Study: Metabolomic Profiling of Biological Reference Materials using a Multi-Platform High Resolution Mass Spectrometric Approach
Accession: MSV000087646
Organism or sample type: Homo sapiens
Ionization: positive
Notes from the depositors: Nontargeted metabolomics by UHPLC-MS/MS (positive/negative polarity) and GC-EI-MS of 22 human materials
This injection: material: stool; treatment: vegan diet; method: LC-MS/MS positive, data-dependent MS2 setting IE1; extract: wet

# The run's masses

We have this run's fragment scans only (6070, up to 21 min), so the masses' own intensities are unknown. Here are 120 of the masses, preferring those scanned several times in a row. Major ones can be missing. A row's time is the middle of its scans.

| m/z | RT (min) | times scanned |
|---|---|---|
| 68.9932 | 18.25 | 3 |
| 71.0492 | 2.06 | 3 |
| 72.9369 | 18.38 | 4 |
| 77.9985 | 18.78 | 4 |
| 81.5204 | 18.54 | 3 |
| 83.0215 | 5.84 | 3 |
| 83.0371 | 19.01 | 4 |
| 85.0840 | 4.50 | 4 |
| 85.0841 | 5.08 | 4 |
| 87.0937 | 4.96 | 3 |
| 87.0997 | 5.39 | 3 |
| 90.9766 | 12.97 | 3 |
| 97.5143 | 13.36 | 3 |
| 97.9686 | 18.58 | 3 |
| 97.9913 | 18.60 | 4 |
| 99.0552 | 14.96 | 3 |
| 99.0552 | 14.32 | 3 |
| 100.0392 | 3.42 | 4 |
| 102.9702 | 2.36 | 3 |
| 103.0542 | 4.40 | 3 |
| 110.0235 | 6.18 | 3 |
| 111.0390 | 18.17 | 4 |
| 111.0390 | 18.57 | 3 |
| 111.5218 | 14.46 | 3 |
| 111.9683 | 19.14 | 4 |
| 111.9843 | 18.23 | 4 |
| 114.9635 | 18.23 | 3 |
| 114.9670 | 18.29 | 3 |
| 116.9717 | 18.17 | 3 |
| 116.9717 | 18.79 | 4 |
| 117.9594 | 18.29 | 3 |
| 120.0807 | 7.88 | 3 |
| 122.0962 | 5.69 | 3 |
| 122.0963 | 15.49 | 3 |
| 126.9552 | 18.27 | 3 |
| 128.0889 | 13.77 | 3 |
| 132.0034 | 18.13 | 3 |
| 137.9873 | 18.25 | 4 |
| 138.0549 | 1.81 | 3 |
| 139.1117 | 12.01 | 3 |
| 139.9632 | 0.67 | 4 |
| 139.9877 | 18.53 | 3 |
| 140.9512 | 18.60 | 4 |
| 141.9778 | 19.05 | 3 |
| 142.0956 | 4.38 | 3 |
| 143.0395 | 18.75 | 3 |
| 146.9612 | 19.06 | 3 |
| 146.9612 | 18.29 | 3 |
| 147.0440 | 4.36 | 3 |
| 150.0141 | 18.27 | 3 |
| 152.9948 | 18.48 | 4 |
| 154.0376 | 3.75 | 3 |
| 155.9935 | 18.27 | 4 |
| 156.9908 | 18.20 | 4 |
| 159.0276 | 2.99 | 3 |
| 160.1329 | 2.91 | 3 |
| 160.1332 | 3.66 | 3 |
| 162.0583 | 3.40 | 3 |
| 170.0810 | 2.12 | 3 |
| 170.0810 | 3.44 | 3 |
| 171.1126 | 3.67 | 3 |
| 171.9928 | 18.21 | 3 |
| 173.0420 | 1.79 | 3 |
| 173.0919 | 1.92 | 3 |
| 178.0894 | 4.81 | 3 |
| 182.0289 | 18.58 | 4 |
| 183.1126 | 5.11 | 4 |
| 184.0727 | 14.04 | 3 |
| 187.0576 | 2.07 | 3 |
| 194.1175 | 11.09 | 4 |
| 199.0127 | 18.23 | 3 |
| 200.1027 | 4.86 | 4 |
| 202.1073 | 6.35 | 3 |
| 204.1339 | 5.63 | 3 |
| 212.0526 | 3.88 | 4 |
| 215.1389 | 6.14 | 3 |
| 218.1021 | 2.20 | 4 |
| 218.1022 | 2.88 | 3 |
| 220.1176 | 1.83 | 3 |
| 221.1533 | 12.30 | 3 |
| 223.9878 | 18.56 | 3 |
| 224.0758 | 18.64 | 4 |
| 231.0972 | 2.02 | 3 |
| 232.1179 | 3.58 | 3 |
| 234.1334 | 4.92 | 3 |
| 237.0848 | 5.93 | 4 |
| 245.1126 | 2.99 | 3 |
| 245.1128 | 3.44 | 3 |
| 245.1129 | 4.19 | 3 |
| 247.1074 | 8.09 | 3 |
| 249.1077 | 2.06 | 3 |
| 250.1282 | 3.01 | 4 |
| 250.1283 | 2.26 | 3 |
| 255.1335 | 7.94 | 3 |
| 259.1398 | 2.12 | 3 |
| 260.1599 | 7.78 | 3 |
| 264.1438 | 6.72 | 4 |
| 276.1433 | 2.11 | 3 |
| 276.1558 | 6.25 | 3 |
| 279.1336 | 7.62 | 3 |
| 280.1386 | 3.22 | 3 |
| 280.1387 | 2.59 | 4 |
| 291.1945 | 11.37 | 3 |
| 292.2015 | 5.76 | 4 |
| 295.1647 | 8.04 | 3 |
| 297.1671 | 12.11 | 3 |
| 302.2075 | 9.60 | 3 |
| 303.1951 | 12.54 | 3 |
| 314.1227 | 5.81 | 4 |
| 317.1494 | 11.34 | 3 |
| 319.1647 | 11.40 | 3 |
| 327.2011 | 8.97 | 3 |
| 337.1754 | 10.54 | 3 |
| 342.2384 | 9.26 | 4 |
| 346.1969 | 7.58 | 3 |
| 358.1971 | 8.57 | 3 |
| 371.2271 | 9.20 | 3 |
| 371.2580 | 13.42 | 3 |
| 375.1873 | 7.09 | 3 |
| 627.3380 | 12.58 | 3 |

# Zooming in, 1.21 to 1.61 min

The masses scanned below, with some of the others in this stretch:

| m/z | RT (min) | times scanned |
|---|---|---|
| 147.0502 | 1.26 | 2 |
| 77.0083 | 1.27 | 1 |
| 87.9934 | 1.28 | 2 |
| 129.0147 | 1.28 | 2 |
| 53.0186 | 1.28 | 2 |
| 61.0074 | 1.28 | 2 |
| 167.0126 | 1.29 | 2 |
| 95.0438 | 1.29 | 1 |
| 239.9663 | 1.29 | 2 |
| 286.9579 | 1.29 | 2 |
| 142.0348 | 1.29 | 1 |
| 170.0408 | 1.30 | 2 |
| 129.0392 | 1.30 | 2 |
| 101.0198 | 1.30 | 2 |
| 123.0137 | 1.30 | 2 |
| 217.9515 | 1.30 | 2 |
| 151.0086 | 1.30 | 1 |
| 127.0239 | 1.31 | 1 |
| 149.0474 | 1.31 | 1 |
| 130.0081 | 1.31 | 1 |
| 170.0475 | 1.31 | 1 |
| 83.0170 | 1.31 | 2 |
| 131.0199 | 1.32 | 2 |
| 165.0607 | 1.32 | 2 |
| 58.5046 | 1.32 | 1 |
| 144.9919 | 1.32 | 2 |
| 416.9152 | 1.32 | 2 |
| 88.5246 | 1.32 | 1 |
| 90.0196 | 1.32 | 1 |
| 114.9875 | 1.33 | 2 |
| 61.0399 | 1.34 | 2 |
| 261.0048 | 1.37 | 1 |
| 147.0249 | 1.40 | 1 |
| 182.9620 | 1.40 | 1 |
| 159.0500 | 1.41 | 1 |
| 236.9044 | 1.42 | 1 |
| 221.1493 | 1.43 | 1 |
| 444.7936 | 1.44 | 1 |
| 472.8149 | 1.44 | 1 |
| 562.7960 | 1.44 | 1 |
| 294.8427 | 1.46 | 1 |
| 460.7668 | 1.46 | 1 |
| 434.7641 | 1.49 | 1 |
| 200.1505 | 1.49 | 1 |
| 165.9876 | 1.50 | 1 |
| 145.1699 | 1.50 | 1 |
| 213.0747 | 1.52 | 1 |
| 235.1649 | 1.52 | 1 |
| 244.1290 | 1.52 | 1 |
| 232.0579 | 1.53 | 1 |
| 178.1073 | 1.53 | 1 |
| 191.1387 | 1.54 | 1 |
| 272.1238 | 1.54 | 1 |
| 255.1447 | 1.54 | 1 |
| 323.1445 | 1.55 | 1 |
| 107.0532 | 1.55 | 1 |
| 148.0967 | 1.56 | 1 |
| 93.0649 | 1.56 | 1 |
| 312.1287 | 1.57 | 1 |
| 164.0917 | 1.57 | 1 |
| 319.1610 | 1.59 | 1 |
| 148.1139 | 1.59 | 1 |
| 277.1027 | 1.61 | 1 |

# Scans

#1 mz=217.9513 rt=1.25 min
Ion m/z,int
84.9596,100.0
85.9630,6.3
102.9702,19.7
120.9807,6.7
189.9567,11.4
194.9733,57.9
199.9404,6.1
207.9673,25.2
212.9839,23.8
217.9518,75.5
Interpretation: Reads as inorganic or metal-containing ion.

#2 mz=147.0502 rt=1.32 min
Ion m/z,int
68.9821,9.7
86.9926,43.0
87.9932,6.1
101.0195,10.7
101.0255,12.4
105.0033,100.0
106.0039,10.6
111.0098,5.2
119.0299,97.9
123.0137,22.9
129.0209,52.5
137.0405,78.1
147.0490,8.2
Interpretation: Likely magnesium adduct ion: MgC4H11O4+.

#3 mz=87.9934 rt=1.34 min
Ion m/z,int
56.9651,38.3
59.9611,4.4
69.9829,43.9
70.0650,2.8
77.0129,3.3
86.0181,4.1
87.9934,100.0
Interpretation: Reads as inorganic or metal-containing ion.

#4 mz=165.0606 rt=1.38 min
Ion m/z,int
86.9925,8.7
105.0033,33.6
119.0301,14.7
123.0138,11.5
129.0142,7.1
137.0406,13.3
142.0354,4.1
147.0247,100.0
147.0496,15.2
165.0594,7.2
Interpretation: Likely magnesium adduct ion: MgC4H13O5+.

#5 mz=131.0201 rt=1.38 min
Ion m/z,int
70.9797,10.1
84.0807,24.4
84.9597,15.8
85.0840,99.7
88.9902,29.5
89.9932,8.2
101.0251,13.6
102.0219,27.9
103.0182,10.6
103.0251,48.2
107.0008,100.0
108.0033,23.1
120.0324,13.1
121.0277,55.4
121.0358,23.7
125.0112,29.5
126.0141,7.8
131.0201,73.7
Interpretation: Precursor loses CO to 103.0251.

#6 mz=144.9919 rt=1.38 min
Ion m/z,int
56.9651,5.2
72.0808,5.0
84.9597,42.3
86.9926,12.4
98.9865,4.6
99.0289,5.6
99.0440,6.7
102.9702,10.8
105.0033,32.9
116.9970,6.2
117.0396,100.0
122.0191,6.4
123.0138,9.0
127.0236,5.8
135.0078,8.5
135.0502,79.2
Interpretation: No confident match or formula.

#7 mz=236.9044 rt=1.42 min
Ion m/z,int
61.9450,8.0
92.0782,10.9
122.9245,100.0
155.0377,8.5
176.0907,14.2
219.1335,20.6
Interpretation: Reads as inorganic or metal-containing ion. A better scan would help confirm this.

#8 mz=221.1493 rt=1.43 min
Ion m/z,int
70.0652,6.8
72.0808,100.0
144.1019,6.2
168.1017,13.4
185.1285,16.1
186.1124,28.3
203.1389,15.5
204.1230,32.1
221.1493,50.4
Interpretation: Ion formula C9H21N2O4+; adduct and structure open. Likely class: Organooxygen compounds.
Peaks:
  70.0652 C4H8N+
  72.0808 C4H10N+
  144.1019 C7H14NO2+ loss of C2H7NO2
  168.1017 C9H14NO2+ loss of 2 H2O + NH3
  185.1285 C9H17N2O2+ loss of 2 H2O
  186.1124 C9H16NO3+ loss of H2O + NH3
  203.1389 C9H19N2O3+ loss of H2O
  204.1230 C9H18NO4+ loss of NH3
  221.1493 precursor

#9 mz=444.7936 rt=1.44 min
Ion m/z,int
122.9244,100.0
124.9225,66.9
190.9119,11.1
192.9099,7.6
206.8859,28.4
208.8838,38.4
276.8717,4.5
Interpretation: Reads as inorganic or metal-containing ion.

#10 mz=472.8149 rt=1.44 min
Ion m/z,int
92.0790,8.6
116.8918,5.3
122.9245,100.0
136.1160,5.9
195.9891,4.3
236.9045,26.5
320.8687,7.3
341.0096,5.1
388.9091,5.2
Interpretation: Reads as inorganic or metal-containing ion.

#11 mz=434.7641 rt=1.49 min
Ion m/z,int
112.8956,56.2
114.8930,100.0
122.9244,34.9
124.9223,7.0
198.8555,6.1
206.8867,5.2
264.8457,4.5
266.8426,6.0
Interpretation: Reads as inorganic or metal-containing ion.

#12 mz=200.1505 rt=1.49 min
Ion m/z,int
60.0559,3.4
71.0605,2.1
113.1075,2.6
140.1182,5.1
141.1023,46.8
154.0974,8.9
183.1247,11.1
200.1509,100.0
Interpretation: [M+H]+ of C8H17N5O; best candidate, uncertain: 2-[3-(3-oxopiperazin-2-yl)propyl]guanidine, NC(N)=NCCCC1NCCNC1=O. Likely class: Carboxylic acids and derivatives.
Chance of each structure for C8H17N5O [M+H]+:
  2-[3-(3-oxopiperazin-2-yl)propyl]guanidine, NC(N)=NCCCC1NCCNC1=O (64%)
  none of these (36%)
Peaks:
  71.0605 C3H7N2+
  113.1075 C6H13N2+ loss of C2H5N3O
  140.1182 C7H14N3+ loss of CH4N2O
  141.1023 C7H13N2O+ loss of CH5N3
  154.0974 C7H12N3O+ loss of CH6N2
  183.1247 C8H15N4O+ loss of NH3
  200.1509 precursor

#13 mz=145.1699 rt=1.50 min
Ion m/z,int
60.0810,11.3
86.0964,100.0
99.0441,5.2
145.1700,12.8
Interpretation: Ion formula C8H21N2+; adduct and structure open. Likely class: Organonitrogen compounds.
Chance of each structure for C8H21N2 [M]+:
  C[N+](C)(C)CCCCCN (39%)
  none of these (61%)
Peaks:
  60.0810 C3H10N+ loss of C5H11N
  86.0964 C5H12N+ loss of C3H9N
  145.1700 precursor

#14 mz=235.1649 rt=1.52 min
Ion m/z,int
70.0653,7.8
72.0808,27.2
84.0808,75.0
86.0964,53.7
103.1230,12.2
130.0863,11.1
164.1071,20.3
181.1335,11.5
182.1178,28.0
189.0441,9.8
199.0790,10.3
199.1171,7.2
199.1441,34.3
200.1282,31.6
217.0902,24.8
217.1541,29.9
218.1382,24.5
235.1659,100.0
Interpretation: Likely formula C10H22N2O4 ([M+H]+, ion C10H23N2O4+). Likely class: Organooxygen compounds.
Chance of each structure for C10H22N2O4 [M+H]+:
  1-(5-aminopentylamino)-3,4,5-trihydroxypentan-2-one, NCCCCCNCC(=O)C(O)C(O)CO (39%)
  NCCCCCNCC1OC(O)C(O)C1O (in silico) (3%)
  none of these (58%)
Peaks:
  70.0653 C4H8N+
  72.0808 C4H10N+
  84.0808 C5H10N+
  86.0964 C5H12N+
  103.1230 C5H15N2+
  130.0863 C6H12NO2+
  164.1071 C10H14NO+
  181.1335 C10H17N2O+ loss of 3 H2O
  182.1178 C10H16NO2+ loss of 2 H2O + NH3
  199.1441 C10H19N2O2+ loss of 2 H2O
  200.1282 C10H18NO3+ loss of H2O + NH3
  217.1541 C10H21N2O3+ loss of H2O
  218.1382 C10H20NO4+ loss of NH3
  235.1659 precursor

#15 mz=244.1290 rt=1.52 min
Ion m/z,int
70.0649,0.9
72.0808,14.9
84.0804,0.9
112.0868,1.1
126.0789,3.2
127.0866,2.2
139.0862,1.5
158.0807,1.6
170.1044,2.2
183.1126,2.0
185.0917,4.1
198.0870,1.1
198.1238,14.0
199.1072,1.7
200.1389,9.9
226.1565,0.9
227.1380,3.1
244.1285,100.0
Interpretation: Ion formula C10H18N3O4+; adduct and structure open. Likely class: Carboxylic acids and derivatives.
Peaks:
  70.0649 C4H8N+
  72.0808 C4H10N+
  84.0804 C5H10N+
  112.0868 C5H10N3+
  127.0866 C6H11N2O+
  139.0862 C7H11N2O+
  158.0807 C7H12NO3+ loss of C3H6N2O
  183.1126 C9H15N2O2+ loss of CH3NO2
  185.0917 C8H13N2O3+ loss of C2H5NO
  198.0870 C8H12N3O3+ loss of C2H6O
  198.1238 C9H16N3O2+ loss of CH2O2
  199.1072 C9H15N2O3+ loss of CH3NO
  200.1389 C9H18N3O2+ loss of CO2
  244.1285 precursor

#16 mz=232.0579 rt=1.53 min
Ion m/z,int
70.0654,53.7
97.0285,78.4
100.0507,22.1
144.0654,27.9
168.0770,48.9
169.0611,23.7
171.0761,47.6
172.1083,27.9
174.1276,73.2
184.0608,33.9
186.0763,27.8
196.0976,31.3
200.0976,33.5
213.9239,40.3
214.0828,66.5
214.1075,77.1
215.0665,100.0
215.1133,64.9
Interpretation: Tentative composition C7H15KNO5+. This ion alone may not settle the call.

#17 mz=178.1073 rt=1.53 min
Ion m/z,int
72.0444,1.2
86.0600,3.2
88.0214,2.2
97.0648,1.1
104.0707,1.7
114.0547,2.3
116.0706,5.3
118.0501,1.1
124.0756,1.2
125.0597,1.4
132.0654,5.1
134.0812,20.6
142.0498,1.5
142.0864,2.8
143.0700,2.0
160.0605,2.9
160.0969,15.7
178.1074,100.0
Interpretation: Ion formula C7H16NO4+; adduct and structure open.
Peaks:
  72.0444 C3H6NO+
  86.0600 C4H8NO+ loss of C3H8O3
  97.0648 C6H9O+
  104.0707 C4H10NO2+ loss of C3H6O2
  114.0547 C5H8NO2+
  116.0706 C5H10NO2+ loss of C2H6O2
  118.0501 C4H8NO3+ loss of C3H8O
  124.0756 C7H10NO+ loss of 3 H2O
  125.0597 C7H9O2+ loss of 2 H2O + NH3
  132.0654 C5H10NO3+ loss of C2H6O
  134.0812 C5H12NO3+ loss of C2H4O
  142.0864 C7H12NO2+ loss of 2 H2O
  143.0700 C7H11O3+ loss of H2O + NH3
  160.0969 C7H14NO3+ loss of H2O
  178.1074 precursor

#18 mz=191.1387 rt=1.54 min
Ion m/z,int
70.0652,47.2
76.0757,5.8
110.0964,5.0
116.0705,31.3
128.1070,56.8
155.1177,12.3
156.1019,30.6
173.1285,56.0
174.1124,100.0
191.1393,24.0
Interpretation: Likely formula C8H18N2O3 ([M+H]+, ion C8H19N2O3+). Likely class: Carboxylic acids and derivatives.
Chance of each structure for C8H18N2O3 [M+H]+:
  CC(O)CNC(CCCN)C(=O)O (42%)
  2-amino-5-(2-hydroxypropylamino)pentanoic acid, CC(O)CNCCCC(N)C(=O)O (33%)
  none of these (25%)
Peaks:
  70.0652 C4H8N+
  76.0757 C3H10NO+
  110.0964 C7H12N+
  116.0705 C5H10NO2+ loss of C3H9NO
  128.1070 C7H14NO+ loss of CH5NO2
  155.1177 C8H15N2O+ loss of 2 H2O
  156.1019 C8H14NO2+ loss of H2O + NH3
  173.1285 C8H17N2O2+ loss of H2O
  174.1124 C8H16NO3+ loss of NH3
  191.1393 precursor

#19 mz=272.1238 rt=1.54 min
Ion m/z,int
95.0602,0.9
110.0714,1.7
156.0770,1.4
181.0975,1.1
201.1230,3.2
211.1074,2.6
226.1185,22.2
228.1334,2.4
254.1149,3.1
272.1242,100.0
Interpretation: Ion formula C11H18N3O5+; adduct and structure open.
Peaks:
  95.0602 C5H7N2+
  110.0714 C5H8N3+
  156.0770 C6H10N3O2+
  181.0975 C9H13N2O2+ loss of C2H5NO3
  201.1230 C9H17N2O3+ loss of C2HNO2
  211.1074 C10H15N2O3+ loss of CH3NO2
  226.1185 C10H16N3O3+ loss of CH2O2
  228.1334 C10H18N3O3+ loss of CO2
  272.1242 precursor

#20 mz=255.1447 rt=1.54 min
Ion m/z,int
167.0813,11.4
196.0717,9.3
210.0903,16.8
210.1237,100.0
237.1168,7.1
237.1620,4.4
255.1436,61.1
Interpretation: Tentative composition C11H19N4O3+. This ion alone may not settle the call.
Peaks:
  167.0813 C8H11N2O2+ loss of C3H8N2O
  196.0717 C8H10N3O3+ loss of C3H9N
  210.1237 C10H16N3O2+ loss of CH3NO
  255.1436 precursor

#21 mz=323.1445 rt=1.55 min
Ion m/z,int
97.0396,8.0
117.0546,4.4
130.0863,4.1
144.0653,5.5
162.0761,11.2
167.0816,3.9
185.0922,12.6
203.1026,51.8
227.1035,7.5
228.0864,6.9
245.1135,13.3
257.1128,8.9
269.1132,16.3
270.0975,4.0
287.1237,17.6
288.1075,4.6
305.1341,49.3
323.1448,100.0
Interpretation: Likely formula C12H22N2O8 ([M+H]+, ion C12H23N2O8+).
Peaks:
  97.0396 C4H5N2O+
  117.0546 C5H9O3+
  130.0863 C6H12NO2+
  144.0653 C6H10NO3+
  162.0761 C6H12NO4+
  167.0816 C8H11N2O2+
  185.0922 C8H13N2O3+
  203.1026 C8H15N2O4+
  227.1035 C10H15N2O4+
  228.0864 C10H14NO5+
  245.1135 C10H17N2O5+ loss of C2H6O3
  257.1128 C11H17N2O5+
  269.1132 C12H17N2O5+ loss of 3 H2O
  270.0975 C12H16NO6+ loss of 2 H2O + NH3
  287.1237 C12H19N2O6+ loss of 2 H2O
  288.1075 C12H18NO7+ loss of H2O + NH3
  305.1341 C12H21N2O7+ loss of H2O
  323.1448 precursor

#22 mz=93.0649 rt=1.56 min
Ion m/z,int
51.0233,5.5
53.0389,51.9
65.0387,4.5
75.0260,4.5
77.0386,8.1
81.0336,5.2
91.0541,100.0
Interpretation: Unknown.

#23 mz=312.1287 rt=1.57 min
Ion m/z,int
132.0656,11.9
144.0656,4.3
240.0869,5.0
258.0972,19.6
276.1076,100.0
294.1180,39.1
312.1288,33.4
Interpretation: Likely formula C11H21NO9 ([M+H]+, ion C11H22NO9+).
Peaks:
  132.0656 C5H10NO3+
  144.0656 C6H10NO3+
  240.0869 C11H14NO5+
  258.0972 C11H16NO6+ loss of 3 H2O
  276.1076 C11H18NO7+ loss of 2 H2O
  294.1180 C11H20NO8+ loss of H2O
  312.1288 precursor

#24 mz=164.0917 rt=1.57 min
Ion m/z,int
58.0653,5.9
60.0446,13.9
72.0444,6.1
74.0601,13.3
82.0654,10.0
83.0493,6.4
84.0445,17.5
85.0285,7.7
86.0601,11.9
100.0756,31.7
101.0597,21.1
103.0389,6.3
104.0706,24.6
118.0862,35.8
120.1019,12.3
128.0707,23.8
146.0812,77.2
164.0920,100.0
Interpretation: Likely formula C6H13NO4 ([M+H]+, ion C6H14NO4+).
Peaks:
  58.0653 C3H8N+
  60.0446 C2H6NO+
  72.0444 C3H6NO+ loss of C3H8O3
  74.0601 C3H8NO+ loss of C3H6O3
  82.0654 C5H8N+
  83.0493 C5H7O+
  84.0445 C4H6NO+
  85.0285 C4H5O2+
  86.0601 C4H8NO+ loss of C2H6O3
  100.0756 C5H10NO+ loss of CH2O2 + H2O
  101.0597 C5H9O2+ loss of CH5NO2
  103.0389 C4H7O3+ loss of C2H7NO
  104.0706 C4H10NO2+ loss of C2H4O2
  118.0862 C5H12NO2+ loss of CH2O2
  120.1019 C5H14NO2+ loss of CO2
  128.0707 C6H10NO2+ loss of 2 H2O
  146.0812 C6H12NO3+ loss of H2O
  164.0920 precursor

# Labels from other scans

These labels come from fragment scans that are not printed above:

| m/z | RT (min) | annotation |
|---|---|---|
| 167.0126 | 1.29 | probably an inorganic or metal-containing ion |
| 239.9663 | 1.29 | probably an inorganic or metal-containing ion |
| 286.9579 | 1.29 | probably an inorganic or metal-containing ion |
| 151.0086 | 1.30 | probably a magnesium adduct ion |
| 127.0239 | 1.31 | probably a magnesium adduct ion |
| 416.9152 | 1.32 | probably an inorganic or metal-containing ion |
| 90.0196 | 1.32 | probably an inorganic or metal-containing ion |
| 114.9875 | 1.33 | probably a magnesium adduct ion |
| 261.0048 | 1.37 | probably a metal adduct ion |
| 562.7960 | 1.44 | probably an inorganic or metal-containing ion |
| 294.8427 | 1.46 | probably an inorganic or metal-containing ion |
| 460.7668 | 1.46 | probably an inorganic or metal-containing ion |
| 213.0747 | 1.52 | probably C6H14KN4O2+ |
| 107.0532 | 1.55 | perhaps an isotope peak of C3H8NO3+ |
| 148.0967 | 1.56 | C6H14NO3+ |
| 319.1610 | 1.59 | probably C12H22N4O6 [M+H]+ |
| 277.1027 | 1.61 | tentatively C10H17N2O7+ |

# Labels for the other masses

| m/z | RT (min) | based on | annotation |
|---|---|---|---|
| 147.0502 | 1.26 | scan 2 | probably a magnesium adduct ion |
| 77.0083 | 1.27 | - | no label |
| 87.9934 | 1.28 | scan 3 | probably an inorganic or metal-containing ion |
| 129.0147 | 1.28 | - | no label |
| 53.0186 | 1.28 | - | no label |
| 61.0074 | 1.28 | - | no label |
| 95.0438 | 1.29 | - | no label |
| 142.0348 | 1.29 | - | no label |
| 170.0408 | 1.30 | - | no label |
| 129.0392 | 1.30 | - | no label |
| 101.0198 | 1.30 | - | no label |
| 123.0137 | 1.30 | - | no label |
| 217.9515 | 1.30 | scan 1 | probably an inorganic or metal-containing ion |
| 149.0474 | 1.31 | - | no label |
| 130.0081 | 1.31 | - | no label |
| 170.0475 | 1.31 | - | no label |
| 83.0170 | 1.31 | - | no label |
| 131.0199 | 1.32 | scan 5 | no label |
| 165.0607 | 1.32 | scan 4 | probably a magnesium adduct ion |
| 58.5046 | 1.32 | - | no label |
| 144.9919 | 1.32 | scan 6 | no label |
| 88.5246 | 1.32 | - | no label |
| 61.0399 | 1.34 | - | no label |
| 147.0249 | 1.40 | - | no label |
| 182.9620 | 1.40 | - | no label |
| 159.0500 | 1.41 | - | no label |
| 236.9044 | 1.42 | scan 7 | probably an inorganic or metal-containing ion |
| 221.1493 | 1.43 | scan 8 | C9H21N2O4+ |
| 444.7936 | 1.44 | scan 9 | probably an inorganic or metal-containing ion |
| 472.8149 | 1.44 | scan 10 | probably an inorganic or metal-containing ion |
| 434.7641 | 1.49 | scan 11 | probably an inorganic or metal-containing ion |
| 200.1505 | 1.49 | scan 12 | tentatively 2-[3-(3-oxopiperazin-2-yl)propyl]guanidine, C8H17N5O [M+H]+ |
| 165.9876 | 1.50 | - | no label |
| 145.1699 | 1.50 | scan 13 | C8H21N2+ |
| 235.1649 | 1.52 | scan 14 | probably C10H22N2O4 [M+H]+ |
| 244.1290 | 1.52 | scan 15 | C10H18N3O4+ |
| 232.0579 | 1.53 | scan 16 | tentatively C7H15KNO5+ |
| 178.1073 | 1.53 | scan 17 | C7H16NO4+ |
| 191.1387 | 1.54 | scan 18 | probably C8H18N2O3 [M+H]+ |
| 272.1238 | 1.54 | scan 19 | C11H18N3O5+ |
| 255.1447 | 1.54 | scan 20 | tentatively C11H19N4O3+ |
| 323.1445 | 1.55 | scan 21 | probably C12H22N2O8 [M+H]+ |
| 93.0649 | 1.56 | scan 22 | no label |
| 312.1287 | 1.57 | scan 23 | probably C11H21NO9 [M+H]+ |
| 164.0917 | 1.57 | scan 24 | probably C6H13NO4 [M+H]+ |
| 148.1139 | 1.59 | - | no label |